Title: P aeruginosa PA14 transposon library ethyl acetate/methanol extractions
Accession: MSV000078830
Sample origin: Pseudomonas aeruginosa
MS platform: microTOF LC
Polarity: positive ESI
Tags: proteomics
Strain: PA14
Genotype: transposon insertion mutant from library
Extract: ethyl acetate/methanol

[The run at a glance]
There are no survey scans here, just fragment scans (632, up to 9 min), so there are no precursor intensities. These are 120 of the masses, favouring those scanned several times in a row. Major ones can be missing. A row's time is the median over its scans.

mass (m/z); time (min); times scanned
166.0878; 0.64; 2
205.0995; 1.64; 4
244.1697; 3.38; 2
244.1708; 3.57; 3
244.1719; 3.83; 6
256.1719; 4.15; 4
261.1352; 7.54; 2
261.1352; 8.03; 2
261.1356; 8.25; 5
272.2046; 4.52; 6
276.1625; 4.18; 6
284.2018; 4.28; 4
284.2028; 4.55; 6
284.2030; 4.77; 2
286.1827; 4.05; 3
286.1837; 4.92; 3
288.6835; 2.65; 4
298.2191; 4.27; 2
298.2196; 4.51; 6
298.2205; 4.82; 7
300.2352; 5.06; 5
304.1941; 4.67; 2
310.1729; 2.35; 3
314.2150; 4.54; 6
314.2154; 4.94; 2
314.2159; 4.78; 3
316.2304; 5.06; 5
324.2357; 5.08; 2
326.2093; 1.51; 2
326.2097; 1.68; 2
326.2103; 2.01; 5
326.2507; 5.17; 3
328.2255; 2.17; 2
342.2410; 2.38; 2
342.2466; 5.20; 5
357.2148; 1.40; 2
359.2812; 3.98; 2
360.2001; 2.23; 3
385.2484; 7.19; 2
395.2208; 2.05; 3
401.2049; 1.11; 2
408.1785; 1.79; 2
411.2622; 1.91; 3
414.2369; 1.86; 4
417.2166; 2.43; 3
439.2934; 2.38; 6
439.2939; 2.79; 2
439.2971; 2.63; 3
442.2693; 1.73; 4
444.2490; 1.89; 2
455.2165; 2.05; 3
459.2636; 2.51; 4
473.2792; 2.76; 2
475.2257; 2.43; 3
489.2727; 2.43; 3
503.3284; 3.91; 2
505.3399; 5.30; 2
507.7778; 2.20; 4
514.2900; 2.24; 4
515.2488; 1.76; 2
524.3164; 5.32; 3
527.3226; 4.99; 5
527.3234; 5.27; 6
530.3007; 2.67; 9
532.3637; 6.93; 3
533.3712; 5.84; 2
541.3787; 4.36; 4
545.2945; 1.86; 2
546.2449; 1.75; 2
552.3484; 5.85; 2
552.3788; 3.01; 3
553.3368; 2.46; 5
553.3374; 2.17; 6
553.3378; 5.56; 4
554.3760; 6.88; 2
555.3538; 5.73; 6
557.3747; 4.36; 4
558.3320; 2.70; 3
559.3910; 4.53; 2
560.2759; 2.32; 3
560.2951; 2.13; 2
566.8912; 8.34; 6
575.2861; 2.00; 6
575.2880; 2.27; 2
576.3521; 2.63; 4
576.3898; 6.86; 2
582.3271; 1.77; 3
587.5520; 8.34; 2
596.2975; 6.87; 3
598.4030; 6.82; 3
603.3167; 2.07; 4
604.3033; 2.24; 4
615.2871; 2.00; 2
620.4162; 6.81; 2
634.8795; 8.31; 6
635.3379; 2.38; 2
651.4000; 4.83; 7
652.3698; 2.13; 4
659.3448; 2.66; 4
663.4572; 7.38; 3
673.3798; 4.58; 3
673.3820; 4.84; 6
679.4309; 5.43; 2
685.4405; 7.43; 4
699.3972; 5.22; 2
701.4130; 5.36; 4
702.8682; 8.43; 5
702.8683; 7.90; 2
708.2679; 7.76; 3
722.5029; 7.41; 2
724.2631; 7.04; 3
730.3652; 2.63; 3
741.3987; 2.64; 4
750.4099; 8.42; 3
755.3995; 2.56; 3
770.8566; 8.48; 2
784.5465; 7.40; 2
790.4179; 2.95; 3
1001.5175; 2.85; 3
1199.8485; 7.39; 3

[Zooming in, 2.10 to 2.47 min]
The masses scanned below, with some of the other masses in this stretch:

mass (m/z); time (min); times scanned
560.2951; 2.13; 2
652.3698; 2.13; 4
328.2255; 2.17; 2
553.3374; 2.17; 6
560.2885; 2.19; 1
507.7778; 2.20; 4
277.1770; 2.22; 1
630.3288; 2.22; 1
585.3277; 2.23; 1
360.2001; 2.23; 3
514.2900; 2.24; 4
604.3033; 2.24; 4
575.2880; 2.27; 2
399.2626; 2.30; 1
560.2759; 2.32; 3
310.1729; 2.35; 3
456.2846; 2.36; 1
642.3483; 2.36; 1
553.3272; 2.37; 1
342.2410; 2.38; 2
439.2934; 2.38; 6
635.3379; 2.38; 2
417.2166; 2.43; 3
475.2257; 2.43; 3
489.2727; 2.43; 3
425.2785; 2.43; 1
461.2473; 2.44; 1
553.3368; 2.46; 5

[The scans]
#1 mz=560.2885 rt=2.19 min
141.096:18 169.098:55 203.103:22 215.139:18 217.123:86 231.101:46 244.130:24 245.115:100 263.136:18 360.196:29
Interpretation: Ion C24H42N5O10+, likely [M+H]+ of C24H41N5O10; structure open. Estimated probability 0.81. Likely class: Polypeptides. This scan alone may not settle the call.
Ranked candidates for C24H41N5O10 [M+H]+: CCC(C)C(NC(=O)C(CCC(=O)O)NC(=O)C(N)C(C)O)C(=O)N1CCCC1C(=O)NC(C(=O)O)C(C)O (in silico): 0.10 | CC(C)CC(NC(=O)C(CCC(=O)O)NC(=O)C(N)C(C)O)C(=O)N1CCCC1C(=O)NC(C(=O)O)C(C)O (in silico): 0.06 | none of these: 0.84
Fragment ions: 169.098 = C8H13N2O2+ | 203.103 = C8H15N2O4+ | 215.139 = C10H19N2O3+ | 217.123 = C14H17O2+ | 231.101 = C14H15O3+ | 360.196 = C12H30N3O9+

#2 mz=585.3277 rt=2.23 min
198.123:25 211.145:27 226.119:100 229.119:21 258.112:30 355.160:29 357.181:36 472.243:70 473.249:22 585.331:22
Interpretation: Ion C26H45N6O9+, likely [M+H]+ of C26H44N6O9; structure open. This scan alone may not settle the call. Estimated probability 0.74.
Fragment ions: 198.123 = C9H16N3O2+ | 211.145 = C11H19N2O2+ | 226.119 = C10H16N3O3+ | 258.112 = C15H16NO3+ | 357.181 = C15H25N4O6+ | 585.331 = C26H45N6O9+ (precursor)

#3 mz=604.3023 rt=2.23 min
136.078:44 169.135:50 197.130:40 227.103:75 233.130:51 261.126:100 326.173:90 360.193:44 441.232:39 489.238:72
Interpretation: [M+H]+ of C29H41N5O9; probably beta-casochemotide-1, CC(C)C(NC(=O)C1CCCN1C(=O)C(N)Cc1ccc(O)cc1)C(=O)NC(CCC(=O)O)C(=O)N1CCCC1C(=O)O or a near isomer. Estimated probability 0.72.
Fragment ions: 169.135 = C9H17N2O+ | 197.130 = C10H17N2O2+ | 227.103 = C10H15N2O4+ | 489.238 = C24H33N4O7+

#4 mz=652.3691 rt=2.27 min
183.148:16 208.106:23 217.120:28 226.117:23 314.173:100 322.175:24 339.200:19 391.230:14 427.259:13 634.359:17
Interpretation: Ion C30H50N7O9+, likely [M+H]+ of C30H49N7O9; structure open. This scan alone may not settle the call. Estimated probability 0.82.
Ranked candidates for C30H49N7O9 [M+H]+: CC(C)CC(NC(=O)C1CCCN1C(=O)C(N)CCC(N)=O)C(=O)N1CCCC1C(=O)N1CCCC1C(=O)NC(C(=O)O)C(C)O (in silico): 0.11 | none of these: 0.89
Fragment ions: 183.148 = C10H19N2O+ | 634.359 = C30H48N7O8+ (H2O lost)

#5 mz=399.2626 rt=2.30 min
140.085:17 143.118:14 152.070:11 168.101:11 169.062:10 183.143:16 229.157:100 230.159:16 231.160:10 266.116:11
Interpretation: Best ion formula, uncertain: C19H35N4O5+. This scan alone may not settle the call. Estimated probability 0.80.
Ranked candidates for C19H34N4O5 [M+H]+: CCC(C)C(NC(=O)C1CCCN1C(=O)C(NC(=O)C(C)N)C(C)C)C(=O)O: 0.10 | none of these: 0.90
Fragment ions: 143.118 = C7H15N2O+ | 152.070 = C8H10NO2+ | 168.101 = C9H14NO2+ | 169.062 = C7H9N2O3+

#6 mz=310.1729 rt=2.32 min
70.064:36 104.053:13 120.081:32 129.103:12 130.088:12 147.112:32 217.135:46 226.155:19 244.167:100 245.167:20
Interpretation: Best ion formula, uncertain: C19H21FN3+. This scan alone may not settle the call. Much of the strong signal is not assigned to this ion.

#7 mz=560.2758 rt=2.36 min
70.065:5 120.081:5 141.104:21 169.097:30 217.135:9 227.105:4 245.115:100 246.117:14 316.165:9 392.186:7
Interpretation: [M+H]+ of C27H37N5O8; probably CC(N)C(=O)N1CCCC1C(=O)NC(Cc1ccccc1)C(=O)N1CCCC1C(=O)NC(CCC(=O)O)C(=O)O or a near isomer. Estimated probability 0.76.
Fragment ions: 70.065 = C4H8N+ | 120.081 = C8H10N+ | 141.104 = C7H13N2O+ | 169.097 = C8H13N2O2+ | 217.135 = C13H17N2O+ | 392.186 = C24H26NO4+

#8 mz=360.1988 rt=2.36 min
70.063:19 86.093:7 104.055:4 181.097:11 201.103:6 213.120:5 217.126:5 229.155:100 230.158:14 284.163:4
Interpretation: Best ion formula, uncertain: C16H30N3O4S+. This scan alone may not settle the call. Estimated probability 0.63.
Ranked candidates for C16H29N3O4S [M+H]+: Met-Pro-Ile, CCC(C)C(NC(=O)C1CCCN1C(=O)C(N)CCSC)C(=O)O: 0.17 | Met-Pro-Leu, CSCCC(N)C(=O)N1CCCC1C(=O)NC(CC(C)C)C(=O)O: 0.05 | Met-Ile-Pro, CCC(C)C(NC(=O)C(N)CCSC)C(=O)N1CCCC1C(=O)O: 0.04 | CSCCC(N)C(=O)N1CCC(C(=O)NC(C(=O)O)C(C)C)CC1: 0.03 | none of these: 0.71
Fragment ions: 181.097 = C9H13N2O2+ | 201.103 = C9H17N2OS+ | 217.126 = C11H21O2S+ | 229.155 = C11H21N2O3+

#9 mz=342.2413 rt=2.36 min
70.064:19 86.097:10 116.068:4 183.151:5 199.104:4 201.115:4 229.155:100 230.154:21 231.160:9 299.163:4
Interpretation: Best ion formula, uncertain: C17H32N3O4+. This scan alone may not settle the call. Estimated probability 0.86.
Ranked candidates for C17H31N3O4 [M+H]+: diprotin A, CCC(C)C(N)C(=O)N1CCCC1C(=O)NC(C(=O)O)C(C)CC: 0.16 | CCC(C)C(N)C(=O)N1CCC(C(=O)NC(C(=O)O)C(C)C)CC1: 0.05 | CC(C)CC(N)C(=O)N1CCC(C(=O)NC(C(=O)O)C(C)C)CC1: 0.03 | none of these: 0.76
Fragment ions: 70.064 = C4H8N+ | 86.097 = C5H12N+ | 229.155 = C11H21N2O3+ | 230.154 = C15H20NO+

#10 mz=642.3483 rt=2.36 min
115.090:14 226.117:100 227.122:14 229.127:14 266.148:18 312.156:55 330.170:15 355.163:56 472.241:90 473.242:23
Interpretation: Best ion formula, uncertain: C28H48N7O10+. This scan alone may not settle the call. Estimated probability 0.76.
Fragment ions: 226.117 = C10H16N3O3+

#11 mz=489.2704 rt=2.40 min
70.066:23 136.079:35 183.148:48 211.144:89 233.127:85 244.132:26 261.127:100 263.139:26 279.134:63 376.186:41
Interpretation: Best ion formula, uncertain: C25H37N4O6+. This scan alone may not settle the call. Estimated probability 0.71.
Ranked candidates for C25H36N4O6 [M+H]+: CC(C)CC(N)C(=O)N1CCCC1C(=O)NC(Cc1ccc(O)cc1)C(=O)N1CCCC1C(=O)O: 0.21 | CCC(C)C(N)C(=O)N1CCCC1C(=O)NC(Cc1ccc(O)cc1)C(=O)N1CCCC1C(=O)O (in silico): 0.03 | none of these: 0.76
Fragment ions: 70.066 = C4H8N+ | 183.148 = C10H19N2O+ | 211.144 = C11H19N2O2+ | 233.127 = C13H17N2O2+ | 261.127 = C19H17O+ | 263.139 = C14H19N2O3+ | 279.134 = C14H19N2O4+

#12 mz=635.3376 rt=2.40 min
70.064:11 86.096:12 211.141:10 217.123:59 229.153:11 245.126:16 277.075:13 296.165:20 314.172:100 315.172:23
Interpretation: Best ion formula, uncertain: C30H47N6O9+. This scan alone may not settle the call. Estimated probability 0.70.
Fragment ions: 70.064 = C4H8N+ | 86.096 = C5H12N+ | 211.141 = C6H19N4O4+ | 217.123 = C14H17O2+ | 229.153 = C11H21N2O3+ | 296.165 = C19H22NO2+

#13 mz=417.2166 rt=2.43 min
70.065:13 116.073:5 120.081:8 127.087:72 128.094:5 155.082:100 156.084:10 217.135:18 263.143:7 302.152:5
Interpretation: Ion C21H29N4O5+, likely [M+H]+ of C21H28N4O5; structure open. Estimated probability 0.84. Likely class: Polypeptides. This scan alone may not settle the call.
Ranked candidates for C21H28N4O5 [M+H]+: NCC(=O)N1CCCC1C(=O)NC(Cc1ccccc1)C(=O)N1CCCC1C(=O)O (in silico): 0.12 | none of these: 0.88
Fragment ions: 70.065 = C4H8N+ | 120.081 = C8H10N+ | 127.087 = C6H11N2O+ | 155.082 = C7H11N2O2+ | 217.135 = C13H17N2O+ | 263.143 = C19H19O+

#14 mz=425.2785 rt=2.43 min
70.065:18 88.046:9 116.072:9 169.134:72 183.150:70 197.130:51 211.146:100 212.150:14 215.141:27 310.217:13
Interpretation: Ion C21H37N4O5+, likely [M+H]+ of C21H36N4O5; structure open. This scan alone may not settle the call. Estimated probability 0.89.
Ranked candidates for C21H36N4O5 [M+H]+: CC(C)CC(N)C(=O)N1CCCC1C(=O)NC(C(=O)N1CCCC1C(=O)O)C(C)C (in silico): 0.12 | CCC(C)C(N)C(=O)N1CCCC1C(=O)NC(C(=O)N1CCCC1C(=O)O)C(C)C (in silico): 0.04 | none of these: 0.84
Fragment ions: 70.065 = C4H8N+ | 116.072 = C5H10NO2+ | 169.134 = C9H17N2O+ | 183.150 = C10H19N2O+ | 197.130 = C10H17N2O2+

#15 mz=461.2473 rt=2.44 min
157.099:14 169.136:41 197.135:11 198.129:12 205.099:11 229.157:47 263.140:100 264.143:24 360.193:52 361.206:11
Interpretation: Ion C20H37N4O6S+, likely [M+H]+ of C20H36N4O6S; structure open. This scan alone may not settle the call. Estimated probability 0.75.
Ranked candidates for C20H36N4O6S [M+H]+: CCC(C)C(NC(=O)C1CCCN1C(=O)C(CCSC)NC(=O)C(N)C(C)O)C(=O)O (in silico): 0.08 | CSCCC(NC(=O)C(N)C(C)O)C(=O)N1CCCC1C(=O)NC(CC(C)C)C(=O)O (in silico): 0.04 | none of these: 0.88
Fragment ions: 157.099 = C12H13+ | 197.135 = C12H21S+ | 198.129 = C14H16N+

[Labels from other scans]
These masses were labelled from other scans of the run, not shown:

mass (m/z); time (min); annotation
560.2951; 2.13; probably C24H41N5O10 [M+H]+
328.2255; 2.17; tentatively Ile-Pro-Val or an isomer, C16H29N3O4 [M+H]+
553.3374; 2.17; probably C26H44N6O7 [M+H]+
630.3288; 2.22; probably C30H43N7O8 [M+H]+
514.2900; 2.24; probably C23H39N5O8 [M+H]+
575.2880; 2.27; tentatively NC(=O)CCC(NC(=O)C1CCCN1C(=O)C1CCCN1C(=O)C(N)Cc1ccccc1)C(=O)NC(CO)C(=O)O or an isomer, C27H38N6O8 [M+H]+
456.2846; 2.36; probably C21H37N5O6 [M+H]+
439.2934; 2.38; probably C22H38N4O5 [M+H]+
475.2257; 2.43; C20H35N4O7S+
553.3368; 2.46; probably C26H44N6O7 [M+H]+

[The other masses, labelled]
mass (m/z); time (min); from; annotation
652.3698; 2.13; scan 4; probably C30H49N7O9 [M+H]+
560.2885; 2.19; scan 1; probably C24H41N5O10 [M+H]+
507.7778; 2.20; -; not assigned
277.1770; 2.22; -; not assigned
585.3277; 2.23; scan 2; probably C26H44N6O9 [M+H]+
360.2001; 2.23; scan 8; tentatively C16H30N3O4S+
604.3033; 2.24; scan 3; likely beta-casochemotide-1 or an isomer, C29H41N5O9 [M+H]+
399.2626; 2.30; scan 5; tentatively C19H35N4O5+
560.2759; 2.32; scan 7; likely CC(N)C(=O)N1CCCC1C(=O)NC(Cc1ccccc1)C(=O)N1CCCC1C(=O)NC(CCC(=O)O)C(=O)O or an isomer, C27H37N5O8 [M+H]+
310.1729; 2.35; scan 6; tentatively C19H21FN3+ (the spectrum may be mixed)
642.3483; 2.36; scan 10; tentatively C28H48N7O10+
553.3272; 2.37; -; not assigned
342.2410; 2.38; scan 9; tentatively C17H32N3O4+
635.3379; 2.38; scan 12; tentatively C30H47N6O9+
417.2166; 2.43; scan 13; probably C21H28N4O5 [M+H]+
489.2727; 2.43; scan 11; tentatively C25H37N4O6+
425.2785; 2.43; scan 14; probably C21H36N4O5 [M+H]+
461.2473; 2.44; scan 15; probably C20H36N4O6S [M+H]+